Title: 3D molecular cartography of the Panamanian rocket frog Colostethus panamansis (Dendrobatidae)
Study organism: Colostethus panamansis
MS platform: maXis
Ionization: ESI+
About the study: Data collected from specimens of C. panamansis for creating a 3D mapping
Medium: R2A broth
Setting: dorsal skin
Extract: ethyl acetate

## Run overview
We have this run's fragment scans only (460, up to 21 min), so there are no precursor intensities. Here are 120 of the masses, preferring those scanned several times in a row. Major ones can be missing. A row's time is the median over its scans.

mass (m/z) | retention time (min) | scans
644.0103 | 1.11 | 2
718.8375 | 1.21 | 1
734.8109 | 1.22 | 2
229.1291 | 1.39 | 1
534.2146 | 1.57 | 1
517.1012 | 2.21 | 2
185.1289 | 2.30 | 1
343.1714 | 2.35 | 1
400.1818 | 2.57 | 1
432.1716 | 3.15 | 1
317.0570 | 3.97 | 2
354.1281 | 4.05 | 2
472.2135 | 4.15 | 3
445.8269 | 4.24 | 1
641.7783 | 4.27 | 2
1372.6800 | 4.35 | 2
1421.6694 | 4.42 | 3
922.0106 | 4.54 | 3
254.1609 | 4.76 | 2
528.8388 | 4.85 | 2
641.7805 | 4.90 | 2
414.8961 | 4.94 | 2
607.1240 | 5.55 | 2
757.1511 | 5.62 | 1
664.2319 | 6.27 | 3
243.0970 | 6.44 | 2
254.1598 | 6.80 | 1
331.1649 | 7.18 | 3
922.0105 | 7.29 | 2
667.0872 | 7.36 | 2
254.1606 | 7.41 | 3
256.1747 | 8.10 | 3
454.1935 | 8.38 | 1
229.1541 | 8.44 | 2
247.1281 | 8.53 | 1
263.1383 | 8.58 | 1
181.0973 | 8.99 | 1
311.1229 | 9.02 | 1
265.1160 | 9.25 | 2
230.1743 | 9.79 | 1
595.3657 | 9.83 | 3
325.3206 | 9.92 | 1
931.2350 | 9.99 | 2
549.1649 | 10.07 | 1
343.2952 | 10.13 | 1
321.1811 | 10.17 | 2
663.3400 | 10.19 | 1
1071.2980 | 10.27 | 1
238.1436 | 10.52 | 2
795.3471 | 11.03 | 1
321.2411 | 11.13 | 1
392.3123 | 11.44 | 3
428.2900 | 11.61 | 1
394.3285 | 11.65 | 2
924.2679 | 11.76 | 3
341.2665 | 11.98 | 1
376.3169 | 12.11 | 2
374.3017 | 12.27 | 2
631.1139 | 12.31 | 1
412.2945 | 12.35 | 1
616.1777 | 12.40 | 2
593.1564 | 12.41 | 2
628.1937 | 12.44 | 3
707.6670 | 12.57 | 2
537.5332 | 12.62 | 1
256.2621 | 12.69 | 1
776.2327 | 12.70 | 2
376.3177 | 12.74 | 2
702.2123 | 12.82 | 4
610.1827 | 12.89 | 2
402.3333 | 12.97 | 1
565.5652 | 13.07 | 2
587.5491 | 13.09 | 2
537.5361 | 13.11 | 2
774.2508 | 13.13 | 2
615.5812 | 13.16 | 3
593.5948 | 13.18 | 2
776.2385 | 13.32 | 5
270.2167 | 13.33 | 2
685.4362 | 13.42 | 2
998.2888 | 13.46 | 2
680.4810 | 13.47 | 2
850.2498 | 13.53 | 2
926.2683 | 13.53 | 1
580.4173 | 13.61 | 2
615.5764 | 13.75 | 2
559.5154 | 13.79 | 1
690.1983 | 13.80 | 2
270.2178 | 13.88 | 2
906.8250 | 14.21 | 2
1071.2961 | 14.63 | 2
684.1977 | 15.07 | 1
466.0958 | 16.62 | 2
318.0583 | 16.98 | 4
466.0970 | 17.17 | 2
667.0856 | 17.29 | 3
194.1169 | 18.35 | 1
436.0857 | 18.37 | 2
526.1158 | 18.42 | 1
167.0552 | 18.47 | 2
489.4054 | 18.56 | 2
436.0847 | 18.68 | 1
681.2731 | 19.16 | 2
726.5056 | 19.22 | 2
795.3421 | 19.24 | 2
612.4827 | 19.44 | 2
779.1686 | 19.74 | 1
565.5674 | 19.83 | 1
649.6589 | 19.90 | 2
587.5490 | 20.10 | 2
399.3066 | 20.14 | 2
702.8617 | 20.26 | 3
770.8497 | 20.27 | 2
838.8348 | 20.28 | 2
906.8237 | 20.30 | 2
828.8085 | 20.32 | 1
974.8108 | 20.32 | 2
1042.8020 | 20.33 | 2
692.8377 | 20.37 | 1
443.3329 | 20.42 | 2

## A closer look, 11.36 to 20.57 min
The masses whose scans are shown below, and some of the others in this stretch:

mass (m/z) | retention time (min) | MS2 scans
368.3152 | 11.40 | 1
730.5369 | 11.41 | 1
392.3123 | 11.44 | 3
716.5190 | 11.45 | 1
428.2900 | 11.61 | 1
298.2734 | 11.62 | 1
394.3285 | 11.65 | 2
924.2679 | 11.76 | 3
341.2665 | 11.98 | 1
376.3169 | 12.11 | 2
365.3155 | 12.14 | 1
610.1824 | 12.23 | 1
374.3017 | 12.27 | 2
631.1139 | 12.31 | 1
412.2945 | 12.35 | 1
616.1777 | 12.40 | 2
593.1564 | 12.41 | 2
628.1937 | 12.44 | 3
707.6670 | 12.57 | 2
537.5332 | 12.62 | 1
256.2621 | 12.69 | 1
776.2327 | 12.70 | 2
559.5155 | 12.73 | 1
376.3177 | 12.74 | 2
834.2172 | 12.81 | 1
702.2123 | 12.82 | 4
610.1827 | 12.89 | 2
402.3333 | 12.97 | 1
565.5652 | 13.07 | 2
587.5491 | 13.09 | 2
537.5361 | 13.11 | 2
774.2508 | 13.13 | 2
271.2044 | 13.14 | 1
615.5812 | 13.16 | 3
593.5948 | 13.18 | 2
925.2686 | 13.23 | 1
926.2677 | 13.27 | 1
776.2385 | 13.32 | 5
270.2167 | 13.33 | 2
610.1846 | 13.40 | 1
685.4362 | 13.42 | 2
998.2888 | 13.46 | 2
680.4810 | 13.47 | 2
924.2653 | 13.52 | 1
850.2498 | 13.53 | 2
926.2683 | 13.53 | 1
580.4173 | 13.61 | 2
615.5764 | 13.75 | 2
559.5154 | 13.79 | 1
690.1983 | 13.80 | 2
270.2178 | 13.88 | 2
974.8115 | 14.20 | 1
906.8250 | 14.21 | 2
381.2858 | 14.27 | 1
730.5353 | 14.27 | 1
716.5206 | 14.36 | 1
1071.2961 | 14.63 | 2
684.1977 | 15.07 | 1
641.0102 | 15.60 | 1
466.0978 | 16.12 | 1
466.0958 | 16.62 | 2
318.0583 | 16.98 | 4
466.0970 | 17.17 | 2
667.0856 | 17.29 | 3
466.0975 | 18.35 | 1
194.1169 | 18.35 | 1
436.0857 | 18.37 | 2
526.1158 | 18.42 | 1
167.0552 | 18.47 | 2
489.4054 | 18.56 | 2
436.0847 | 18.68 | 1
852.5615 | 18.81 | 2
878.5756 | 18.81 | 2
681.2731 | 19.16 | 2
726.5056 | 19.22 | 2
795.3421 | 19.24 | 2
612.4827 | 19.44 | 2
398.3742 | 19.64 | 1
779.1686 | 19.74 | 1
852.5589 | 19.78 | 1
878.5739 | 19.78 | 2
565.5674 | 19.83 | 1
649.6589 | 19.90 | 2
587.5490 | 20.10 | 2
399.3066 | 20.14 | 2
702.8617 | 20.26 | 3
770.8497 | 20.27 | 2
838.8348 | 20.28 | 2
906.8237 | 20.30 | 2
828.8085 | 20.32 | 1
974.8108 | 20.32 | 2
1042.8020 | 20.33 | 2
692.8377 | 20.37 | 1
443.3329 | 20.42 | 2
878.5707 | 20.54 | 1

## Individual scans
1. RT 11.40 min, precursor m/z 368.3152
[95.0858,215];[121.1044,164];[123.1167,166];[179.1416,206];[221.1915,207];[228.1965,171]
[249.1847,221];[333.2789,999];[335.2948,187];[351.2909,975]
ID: Tentative composition C22H42NO3+.
Ranked candidates for C22H38O3 [M+NH4]+: 3,4-Dimethyl-5-pentyl-2-furanundecanoic acid, CCCCCc1oc(CCCCCCCCCCC(=O)O)c(C)c1C 0.29; 13-(3,4-dimethyl-5-propylfuran-2-yl)-tridecanoic acid, CCCc1oc(CCCCCCCCCCCCC(=O)O)c(C)c1C 0.04; not listed 0.67
Annotated peaks: 95.0858: C7H11+; 123.1167: C9H15+; 179.1416: C12H19O+; 221.1915: C15H25O+; 228.1965: C13H26NO2+; 333.2789: C22H37O2+ (loss of H2O + NH3); 351.2909: C22H39O3+ (loss of NH3)

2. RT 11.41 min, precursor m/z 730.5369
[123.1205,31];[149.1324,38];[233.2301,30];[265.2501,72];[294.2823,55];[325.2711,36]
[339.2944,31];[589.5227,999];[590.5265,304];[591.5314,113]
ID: PE 35:2, C40H76NO8P, [M+H]+; phosphatidylethanolamine by its class-specific fragments.
Annotated peaks: 265.2501: C18H33O+; 294.2823: C19H36NO+; 589.5227: C38H69O4+

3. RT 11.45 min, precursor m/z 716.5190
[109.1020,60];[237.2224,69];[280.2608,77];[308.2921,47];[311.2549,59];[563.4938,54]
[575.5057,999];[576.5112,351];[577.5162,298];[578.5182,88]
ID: Fragments are those of a phosphatidylethanolamine. Mass fits PE 34:2, C39H74NO8P, as [M+H]+.
Annotated peaks: 109.1020: C8H13+; 237.2224: C16H29O+; 280.2608: C18H34NO+; 308.2921: C20H38NO+; 311.2549: C19H35O3+; 575.5057: C37H67O4+

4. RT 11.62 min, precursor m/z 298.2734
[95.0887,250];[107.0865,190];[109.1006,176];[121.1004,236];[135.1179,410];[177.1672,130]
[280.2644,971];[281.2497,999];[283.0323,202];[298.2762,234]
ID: Ion C18H36NO2+, likely [M+H]+ of C18H35NO2; structure open.
Annotated peaks: 107.0865: C8H11+; 109.1006: C8H13+; 121.1004: C9H13+; 135.1179: C10H15+; 280.2644: C18H34NO+ (loss of H2O); 281.2497: C18H33O2+ (loss of NH3); 298.2762: precursor

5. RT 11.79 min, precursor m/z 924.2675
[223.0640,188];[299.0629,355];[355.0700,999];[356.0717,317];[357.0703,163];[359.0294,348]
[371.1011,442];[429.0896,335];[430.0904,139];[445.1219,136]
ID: Likely siloxane background ion.

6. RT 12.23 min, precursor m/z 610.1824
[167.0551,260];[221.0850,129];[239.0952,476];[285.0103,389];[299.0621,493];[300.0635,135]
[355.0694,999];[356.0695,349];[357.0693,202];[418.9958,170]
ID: Likely siloxane background ion.

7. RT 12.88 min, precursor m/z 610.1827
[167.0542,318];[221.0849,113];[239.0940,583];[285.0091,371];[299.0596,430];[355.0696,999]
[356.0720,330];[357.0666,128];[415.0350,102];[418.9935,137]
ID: Likely siloxane background ion.

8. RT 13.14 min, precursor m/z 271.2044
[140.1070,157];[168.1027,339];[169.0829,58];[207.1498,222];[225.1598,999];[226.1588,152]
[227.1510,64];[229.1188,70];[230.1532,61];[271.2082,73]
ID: Candidate ion formulas, none certain: C14H27N2O3+ 0.09.

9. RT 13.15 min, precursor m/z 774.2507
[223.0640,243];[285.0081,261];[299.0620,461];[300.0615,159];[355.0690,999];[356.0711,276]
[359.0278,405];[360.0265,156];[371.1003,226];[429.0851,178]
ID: Likely siloxane background ion.

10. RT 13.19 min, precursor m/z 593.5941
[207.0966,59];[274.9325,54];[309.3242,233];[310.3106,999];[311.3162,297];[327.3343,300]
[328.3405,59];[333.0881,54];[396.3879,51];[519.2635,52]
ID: [M+H]+ of C38H76N2O2; probably CCCCCCCCCCCCCCCCCC(=O)NCCNC(=O)CCCCCCCCCCCCCCCCC or a near isomer.
Annotated peaks: 309.3242: C20H41N2+; 310.3106: C20H40NO+; 327.3343: C20H43N2O+; 396.3879: C25H50NO2+

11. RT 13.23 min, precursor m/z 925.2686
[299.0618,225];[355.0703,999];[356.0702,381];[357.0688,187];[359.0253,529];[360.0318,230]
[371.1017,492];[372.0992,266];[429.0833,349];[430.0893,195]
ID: Likely siloxane background ion.

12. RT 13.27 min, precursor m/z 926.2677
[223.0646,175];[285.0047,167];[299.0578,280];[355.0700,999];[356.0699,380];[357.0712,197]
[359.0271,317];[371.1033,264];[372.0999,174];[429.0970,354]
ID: Likely siloxane background ion.

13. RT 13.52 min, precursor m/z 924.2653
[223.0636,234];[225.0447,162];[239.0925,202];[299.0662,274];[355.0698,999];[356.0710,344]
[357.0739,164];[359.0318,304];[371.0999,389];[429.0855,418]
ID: Likely siloxane background ion.

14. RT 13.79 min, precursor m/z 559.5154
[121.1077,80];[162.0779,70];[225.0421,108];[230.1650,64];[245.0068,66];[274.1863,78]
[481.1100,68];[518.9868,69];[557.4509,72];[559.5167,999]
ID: Tentative composition C34H68N2NaO2+. Another ion of the same compound would help confirm this.

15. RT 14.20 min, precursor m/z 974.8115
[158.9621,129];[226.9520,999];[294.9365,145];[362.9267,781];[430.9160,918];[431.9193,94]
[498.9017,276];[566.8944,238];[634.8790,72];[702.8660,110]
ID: Likely salt cluster ion.

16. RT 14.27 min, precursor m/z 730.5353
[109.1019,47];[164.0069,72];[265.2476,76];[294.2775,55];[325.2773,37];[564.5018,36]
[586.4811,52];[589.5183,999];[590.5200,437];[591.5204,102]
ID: Level 3: PE 35:2 | C40H76NO8P | [M+H]+.
Annotated peaks: 109.1019: C8H13+; 294.2775: C19H36NO+; 589.5183: C38H69O4+

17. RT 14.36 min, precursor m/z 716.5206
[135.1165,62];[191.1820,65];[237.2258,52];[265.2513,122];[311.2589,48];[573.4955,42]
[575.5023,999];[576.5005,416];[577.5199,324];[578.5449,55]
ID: PE 34:2, C39H74NO8P, [M+H]+; phosphatidylethanolamine by its class-specific fragments.
Annotated peaks: 135.1165: C10H15+; 265.2513: C18H33O+; 311.2589: C19H35O3+; 575.5023: C37H67O4+; 576.5005: C36H66NO4+; 577.5199: C37H69O4+

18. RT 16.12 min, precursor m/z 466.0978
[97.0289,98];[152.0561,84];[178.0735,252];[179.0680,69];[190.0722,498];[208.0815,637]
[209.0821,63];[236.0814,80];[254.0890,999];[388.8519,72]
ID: Ion C14H21N5O11P+, likely [M+H]+ of C14H20N5O11P; structure open.
Ranked candidates for C14H20N5O11P [M+H]+: O=C(O)C(CCO)Nc1nc2c(ncn2C2OC(COP(=O)(O)O)C(O)C2O)c(=O)[nH]1 0.12; CC(Nc1nc2c(ncn2C2OC(COP(=O)(O)O)C(O)C2O)c(=O)[nH]1)C(O)C(=O)O (in silico) 0.07; not listed 0.81
Annotated peaks: 97.0289: C5H5O2+

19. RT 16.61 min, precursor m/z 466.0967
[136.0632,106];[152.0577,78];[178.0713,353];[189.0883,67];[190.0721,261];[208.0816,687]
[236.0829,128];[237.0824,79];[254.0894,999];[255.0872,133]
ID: Ion C14H21N5O11P+, likely [M+H]+ of C14H20N5O11P; structure open.
Ranked candidates for C14H20N5O11P [M+H]+: O=C(O)C(CCO)Nc1nc2c(ncn2C2OC(COP(=O)(O)O)C(O)C2O)c(=O)[nH]1 0.12; CC(Nc1nc2c(ncn2C2OC(COP(=O)(O)O)C(O)C2O)c(=O)[nH]1)C(O)C(=O)O (in silico) 0.07; not listed 0.81
Annotated peaks: 237.0824: C6H13N4O6+

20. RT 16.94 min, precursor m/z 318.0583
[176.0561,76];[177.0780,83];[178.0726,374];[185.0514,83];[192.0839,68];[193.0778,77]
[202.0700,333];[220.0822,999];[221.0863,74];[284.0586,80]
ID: Ion C9H13N5O6P+, likely [M+H]+ of C9H12N5O6P; structure open. Class: Pteridines and derivatives.
Annotated peaks: 177.0780: C8H9N4O+; 220.0822: C9H10N5O2+ (loss of H3PO4)

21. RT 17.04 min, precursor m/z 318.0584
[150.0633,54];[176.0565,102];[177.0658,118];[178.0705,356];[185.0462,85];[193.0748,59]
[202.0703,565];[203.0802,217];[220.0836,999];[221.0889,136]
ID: Ion C9H13N5O6P+, likely [M+H]+ of C9H12N5O6P; structure open.

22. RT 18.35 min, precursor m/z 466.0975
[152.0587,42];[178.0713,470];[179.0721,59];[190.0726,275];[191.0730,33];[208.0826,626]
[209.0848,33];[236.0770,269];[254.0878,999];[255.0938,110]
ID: Tentative composition C14H21N5O11P+.

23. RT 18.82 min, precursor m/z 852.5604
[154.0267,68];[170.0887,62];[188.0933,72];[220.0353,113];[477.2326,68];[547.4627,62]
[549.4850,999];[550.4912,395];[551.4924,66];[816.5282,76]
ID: Tentative composition C43H83NO13P+. Class: Glycerophospholipids.
Annotated peaks: 154.0267: C3H9NO4P+; 188.0933: C8H14NO4+; 220.0353: C7H11NO5P+

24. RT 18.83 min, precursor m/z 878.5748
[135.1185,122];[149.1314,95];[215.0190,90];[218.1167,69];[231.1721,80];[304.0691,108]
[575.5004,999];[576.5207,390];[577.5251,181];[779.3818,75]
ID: Tentative composition C45H85NO13P+.
Annotated peaks: 135.1185: C10H15+; 149.1314: C11H17+; 215.0190: C8H7O7+; 218.1167: C13H16NO2+; 231.1721: C16H23O+; 304.0691: C11H14NO9+

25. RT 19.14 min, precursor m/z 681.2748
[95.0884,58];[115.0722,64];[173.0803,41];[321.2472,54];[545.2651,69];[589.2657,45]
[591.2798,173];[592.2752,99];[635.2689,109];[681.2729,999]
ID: Precursor loses CH2O2 to 635.2689.

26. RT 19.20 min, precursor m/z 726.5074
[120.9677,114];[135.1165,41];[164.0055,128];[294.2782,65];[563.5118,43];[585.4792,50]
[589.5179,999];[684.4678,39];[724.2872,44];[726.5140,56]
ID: Tentative composition C40H73NO8P+. Class: Glycerophospholipids.
Annotated peaks: 120.9677: C2H2O4P+; 135.1165: C10H15+; 294.2782: C19H36NO+; 726.5140: precursor

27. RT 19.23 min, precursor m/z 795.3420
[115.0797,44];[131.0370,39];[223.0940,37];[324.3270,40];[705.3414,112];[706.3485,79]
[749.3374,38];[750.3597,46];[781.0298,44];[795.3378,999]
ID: Precursor loses CH2O2 to 749.3374.

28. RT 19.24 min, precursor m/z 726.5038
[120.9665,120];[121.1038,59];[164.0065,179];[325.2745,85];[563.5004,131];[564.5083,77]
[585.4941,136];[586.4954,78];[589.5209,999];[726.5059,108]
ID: Tentative composition C40H73NO8P+.
Annotated peaks: 325.2745: C20H37O3+; 586.4954: C34H69NO4P+; 589.5209: C38H69O4+; 726.5059: precursor

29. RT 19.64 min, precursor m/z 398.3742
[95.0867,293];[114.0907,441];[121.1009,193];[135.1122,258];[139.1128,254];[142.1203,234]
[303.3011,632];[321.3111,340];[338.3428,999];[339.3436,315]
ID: By mass alone: 95.0867 C7H11+. Candidate ion formulas, none certain: C23H48N3O2+ 0.21.

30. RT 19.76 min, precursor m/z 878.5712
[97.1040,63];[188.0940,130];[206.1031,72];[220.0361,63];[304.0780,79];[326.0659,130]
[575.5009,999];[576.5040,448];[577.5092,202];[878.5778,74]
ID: Tentatively CCCCCC=CCC=CCCCCCCCC(=O)OC(COC(=O)CCCCCCCCCCCCCCC)COP(=O)(O)OCCNCC1(O)OCC(O)C(O)C1O or a related isomer (C45H84NO13P, [M+H]+). Class: Glycerophospholipids. A better scan would help confirm this.
Annotated peaks: 206.1031: C8H16NO5+; 220.0361: C7H11NO5P+; 878.5778: precursor

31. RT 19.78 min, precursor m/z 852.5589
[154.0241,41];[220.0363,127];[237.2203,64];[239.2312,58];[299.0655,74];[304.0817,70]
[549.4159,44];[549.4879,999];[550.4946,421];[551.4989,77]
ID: Tentative composition C43H83NO13P+. Class: Glycerophospholipids.
Annotated peaks: 220.0363: C7H11NO5P+; 237.2203: C16H29O+; 549.4159: C33H57O6+; 549.4879: C35H65O4+; 550.4946: C31H69NO4P+

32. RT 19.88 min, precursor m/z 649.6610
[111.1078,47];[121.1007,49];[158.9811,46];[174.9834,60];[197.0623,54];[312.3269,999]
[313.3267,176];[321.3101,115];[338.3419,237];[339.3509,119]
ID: Candidate ion formulas, none certain: C42H85N2O2+ 0.13.

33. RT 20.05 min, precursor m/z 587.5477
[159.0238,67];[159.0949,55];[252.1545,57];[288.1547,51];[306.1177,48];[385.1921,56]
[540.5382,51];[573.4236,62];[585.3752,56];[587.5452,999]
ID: Tentative composition C36H72N2NaO2+. Another ion of the same compound would help confirm this.

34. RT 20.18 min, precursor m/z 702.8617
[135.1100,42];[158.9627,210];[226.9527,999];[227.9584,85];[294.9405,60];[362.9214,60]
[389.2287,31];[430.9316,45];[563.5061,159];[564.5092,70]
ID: Likely salt cluster ion. A better scan would help confirm this.

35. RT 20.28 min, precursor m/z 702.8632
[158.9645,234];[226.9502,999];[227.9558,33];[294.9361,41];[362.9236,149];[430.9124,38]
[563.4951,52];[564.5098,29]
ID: Likely salt cluster ion. A better scan would help confirm this.

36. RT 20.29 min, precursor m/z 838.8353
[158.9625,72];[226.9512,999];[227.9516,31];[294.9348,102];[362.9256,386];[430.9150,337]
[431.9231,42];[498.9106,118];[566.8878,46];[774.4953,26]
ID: Likely salt cluster ion.

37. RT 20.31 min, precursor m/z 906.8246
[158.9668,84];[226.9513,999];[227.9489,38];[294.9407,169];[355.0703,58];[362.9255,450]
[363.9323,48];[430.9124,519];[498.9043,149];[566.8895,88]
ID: Likely salt cluster ion.

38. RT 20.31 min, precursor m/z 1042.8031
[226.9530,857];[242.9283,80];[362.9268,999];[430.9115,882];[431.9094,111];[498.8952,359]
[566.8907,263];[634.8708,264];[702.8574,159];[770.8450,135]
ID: Likely salt cluster ion.

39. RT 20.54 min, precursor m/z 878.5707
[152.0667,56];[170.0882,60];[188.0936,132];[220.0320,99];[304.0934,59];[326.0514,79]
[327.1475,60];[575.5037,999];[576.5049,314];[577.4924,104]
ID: A weak lead: PI 36:3, C45H81O13P, [M+NH4]+.
Annotated peaks: 188.0936: C8H14NO4+; 575.5037: C37H67O4+; 577.4924: C33H70O5P+

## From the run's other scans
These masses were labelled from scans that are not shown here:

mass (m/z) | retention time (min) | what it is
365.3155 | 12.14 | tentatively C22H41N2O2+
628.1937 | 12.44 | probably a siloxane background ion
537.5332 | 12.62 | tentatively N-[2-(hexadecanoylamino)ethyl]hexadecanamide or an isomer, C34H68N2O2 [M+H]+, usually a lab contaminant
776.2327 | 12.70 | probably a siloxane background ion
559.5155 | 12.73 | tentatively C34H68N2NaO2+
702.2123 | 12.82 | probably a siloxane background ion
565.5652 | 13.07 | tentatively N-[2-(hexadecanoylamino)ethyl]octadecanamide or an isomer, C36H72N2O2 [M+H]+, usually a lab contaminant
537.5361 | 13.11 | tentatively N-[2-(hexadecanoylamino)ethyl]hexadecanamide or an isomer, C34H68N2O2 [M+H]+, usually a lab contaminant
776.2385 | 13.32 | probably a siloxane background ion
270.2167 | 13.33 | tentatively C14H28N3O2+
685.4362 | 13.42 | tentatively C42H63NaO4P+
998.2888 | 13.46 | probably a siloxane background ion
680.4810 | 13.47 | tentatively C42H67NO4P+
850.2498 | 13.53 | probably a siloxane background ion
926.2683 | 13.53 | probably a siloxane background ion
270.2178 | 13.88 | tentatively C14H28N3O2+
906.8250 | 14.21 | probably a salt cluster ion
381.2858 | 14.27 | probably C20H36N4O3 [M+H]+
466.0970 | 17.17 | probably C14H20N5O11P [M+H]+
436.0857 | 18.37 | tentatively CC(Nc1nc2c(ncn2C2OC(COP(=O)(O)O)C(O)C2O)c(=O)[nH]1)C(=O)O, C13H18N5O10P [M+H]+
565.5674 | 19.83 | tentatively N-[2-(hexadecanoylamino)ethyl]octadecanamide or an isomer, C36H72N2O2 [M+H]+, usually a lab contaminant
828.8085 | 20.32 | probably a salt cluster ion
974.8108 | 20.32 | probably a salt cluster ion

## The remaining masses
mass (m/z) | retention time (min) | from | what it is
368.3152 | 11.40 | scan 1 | tentatively C22H42NO3+
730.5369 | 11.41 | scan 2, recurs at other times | PE 35:2, C40H76NO8P [M+H]+ (perhaps background, or a peak's tail)
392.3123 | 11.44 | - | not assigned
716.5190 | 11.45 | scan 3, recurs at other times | PE 34:2, C39H74NO8P [M+H]+ (perhaps background, or a peak's tail)
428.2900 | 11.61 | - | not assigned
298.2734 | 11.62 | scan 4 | probably C18H35NO2 [M+H]+
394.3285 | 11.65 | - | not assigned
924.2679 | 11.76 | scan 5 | probably a siloxane background ion
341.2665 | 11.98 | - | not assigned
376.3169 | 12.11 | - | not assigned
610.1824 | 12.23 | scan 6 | probably a siloxane background ion
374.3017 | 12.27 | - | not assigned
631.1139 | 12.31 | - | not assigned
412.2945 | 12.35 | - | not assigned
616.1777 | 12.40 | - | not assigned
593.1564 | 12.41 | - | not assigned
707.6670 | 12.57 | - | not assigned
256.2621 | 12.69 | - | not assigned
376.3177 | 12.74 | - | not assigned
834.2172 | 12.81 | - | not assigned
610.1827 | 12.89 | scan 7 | probably a siloxane background ion
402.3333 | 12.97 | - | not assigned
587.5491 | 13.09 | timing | probably [M+Na]+ of the molecule that gives 565.5652 (tentatively N-[2-(hexadecanoylamino)ethyl]octadecanamide or an isomer), usually a lab contaminant
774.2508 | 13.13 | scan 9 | probably a siloxane background ion
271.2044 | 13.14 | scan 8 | not assigned
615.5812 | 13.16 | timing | probably [M+Na]+ of the molecule that gives 593.5948 (C38H76N2O2), usually a lab contaminant
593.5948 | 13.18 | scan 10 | likely CCCCCCCCCCCCCCCCCC(=O)NCCNC(=O)CCCCCCCCCCCCCCCCC or an isomer, C38H76N2O2 [M+H]+, usually a lab contaminant
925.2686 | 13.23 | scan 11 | probably a siloxane background ion
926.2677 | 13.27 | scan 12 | probably a siloxane background ion
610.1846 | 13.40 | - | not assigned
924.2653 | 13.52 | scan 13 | probably a siloxane background ion
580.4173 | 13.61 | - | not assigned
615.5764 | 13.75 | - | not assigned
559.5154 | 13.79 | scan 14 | tentatively C34H68N2NaO2+
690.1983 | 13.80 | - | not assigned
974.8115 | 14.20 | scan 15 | probably a salt cluster ion
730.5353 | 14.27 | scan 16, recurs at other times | PE 35:2, C40H76NO8P [M+H]+ (perhaps background, or a peak's tail)
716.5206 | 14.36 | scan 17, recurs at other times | PE 34:2, C39H74NO8P [M+H]+ (perhaps background, or a peak's tail)
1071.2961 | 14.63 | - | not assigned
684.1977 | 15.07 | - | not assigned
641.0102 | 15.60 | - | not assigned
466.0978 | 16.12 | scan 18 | probably C14H20N5O11P [M+H]+
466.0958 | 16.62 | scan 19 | probably C14H20N5O11P [M+H]+
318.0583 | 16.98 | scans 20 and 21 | probably C9H12N5O6P [M+H]+
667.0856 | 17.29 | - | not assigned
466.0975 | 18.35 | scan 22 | tentatively C14H21N5O11P+
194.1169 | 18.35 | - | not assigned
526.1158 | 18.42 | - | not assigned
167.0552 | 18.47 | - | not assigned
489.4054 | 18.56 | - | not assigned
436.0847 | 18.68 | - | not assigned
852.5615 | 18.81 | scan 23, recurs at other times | tentatively C43H83NO13P+ (perhaps background, or a peak's tail)
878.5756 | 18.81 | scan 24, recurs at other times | tentatively C45H85NO13P+ (perhaps background, or a peak's tail)
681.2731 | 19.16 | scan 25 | not assigned
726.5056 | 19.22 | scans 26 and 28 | tentatively C40H73NO8P+
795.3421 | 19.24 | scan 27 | not assigned
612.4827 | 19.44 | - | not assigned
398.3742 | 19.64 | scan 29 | not assigned
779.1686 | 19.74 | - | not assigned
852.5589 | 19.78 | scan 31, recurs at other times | tentatively C43H83NO13P+ (perhaps background, or a peak's tail)
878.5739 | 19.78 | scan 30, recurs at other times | tentatively CCCCCC=CCC=CCCCCCCCC(=O)OC(COC(=O)CCCCCCCCCCCCCCC)COP(=O)(O)OCCNCC1(O)OCC(O)C(O)C1O or an isomer, C45H84NO13P [M+H]+ (perhaps background, or a peak's tail)
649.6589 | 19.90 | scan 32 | not assigned
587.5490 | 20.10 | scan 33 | tentatively C36H72N2NaO2+
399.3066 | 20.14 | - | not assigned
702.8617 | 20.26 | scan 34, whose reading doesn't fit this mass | not assigned
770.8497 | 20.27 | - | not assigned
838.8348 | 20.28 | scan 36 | probably a salt cluster ion
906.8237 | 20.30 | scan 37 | probably a salt cluster ion
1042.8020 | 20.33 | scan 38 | probably a salt cluster ion
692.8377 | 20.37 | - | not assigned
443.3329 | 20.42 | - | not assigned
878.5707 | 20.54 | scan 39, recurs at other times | tentatively PI 36:3, C45H81O13P [M+NH4]+ (perhaps background, or a peak's tail)

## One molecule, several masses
- At 13.07 min, 2 masses probably come from one molecule, tentatively N-[2-(hexadecanoylamino)ethyl]octadecanamide or an isomer (C36H72N2O2), usually a lab contaminant: 565.5652 [M+H]+ and 587.5491 [M+Na]+.
- At 13.18 min, 2 masses probably come from one molecule, likely CCCCCCCCCCCCCCCCCC(=O)NCCNC(=O)CCCCCCCCCCCCCCCCC or an isomer (C38H76N2O2), usually a lab contaminant: 593.5948 [M+H]+ and 615.5812 [M+Na]+.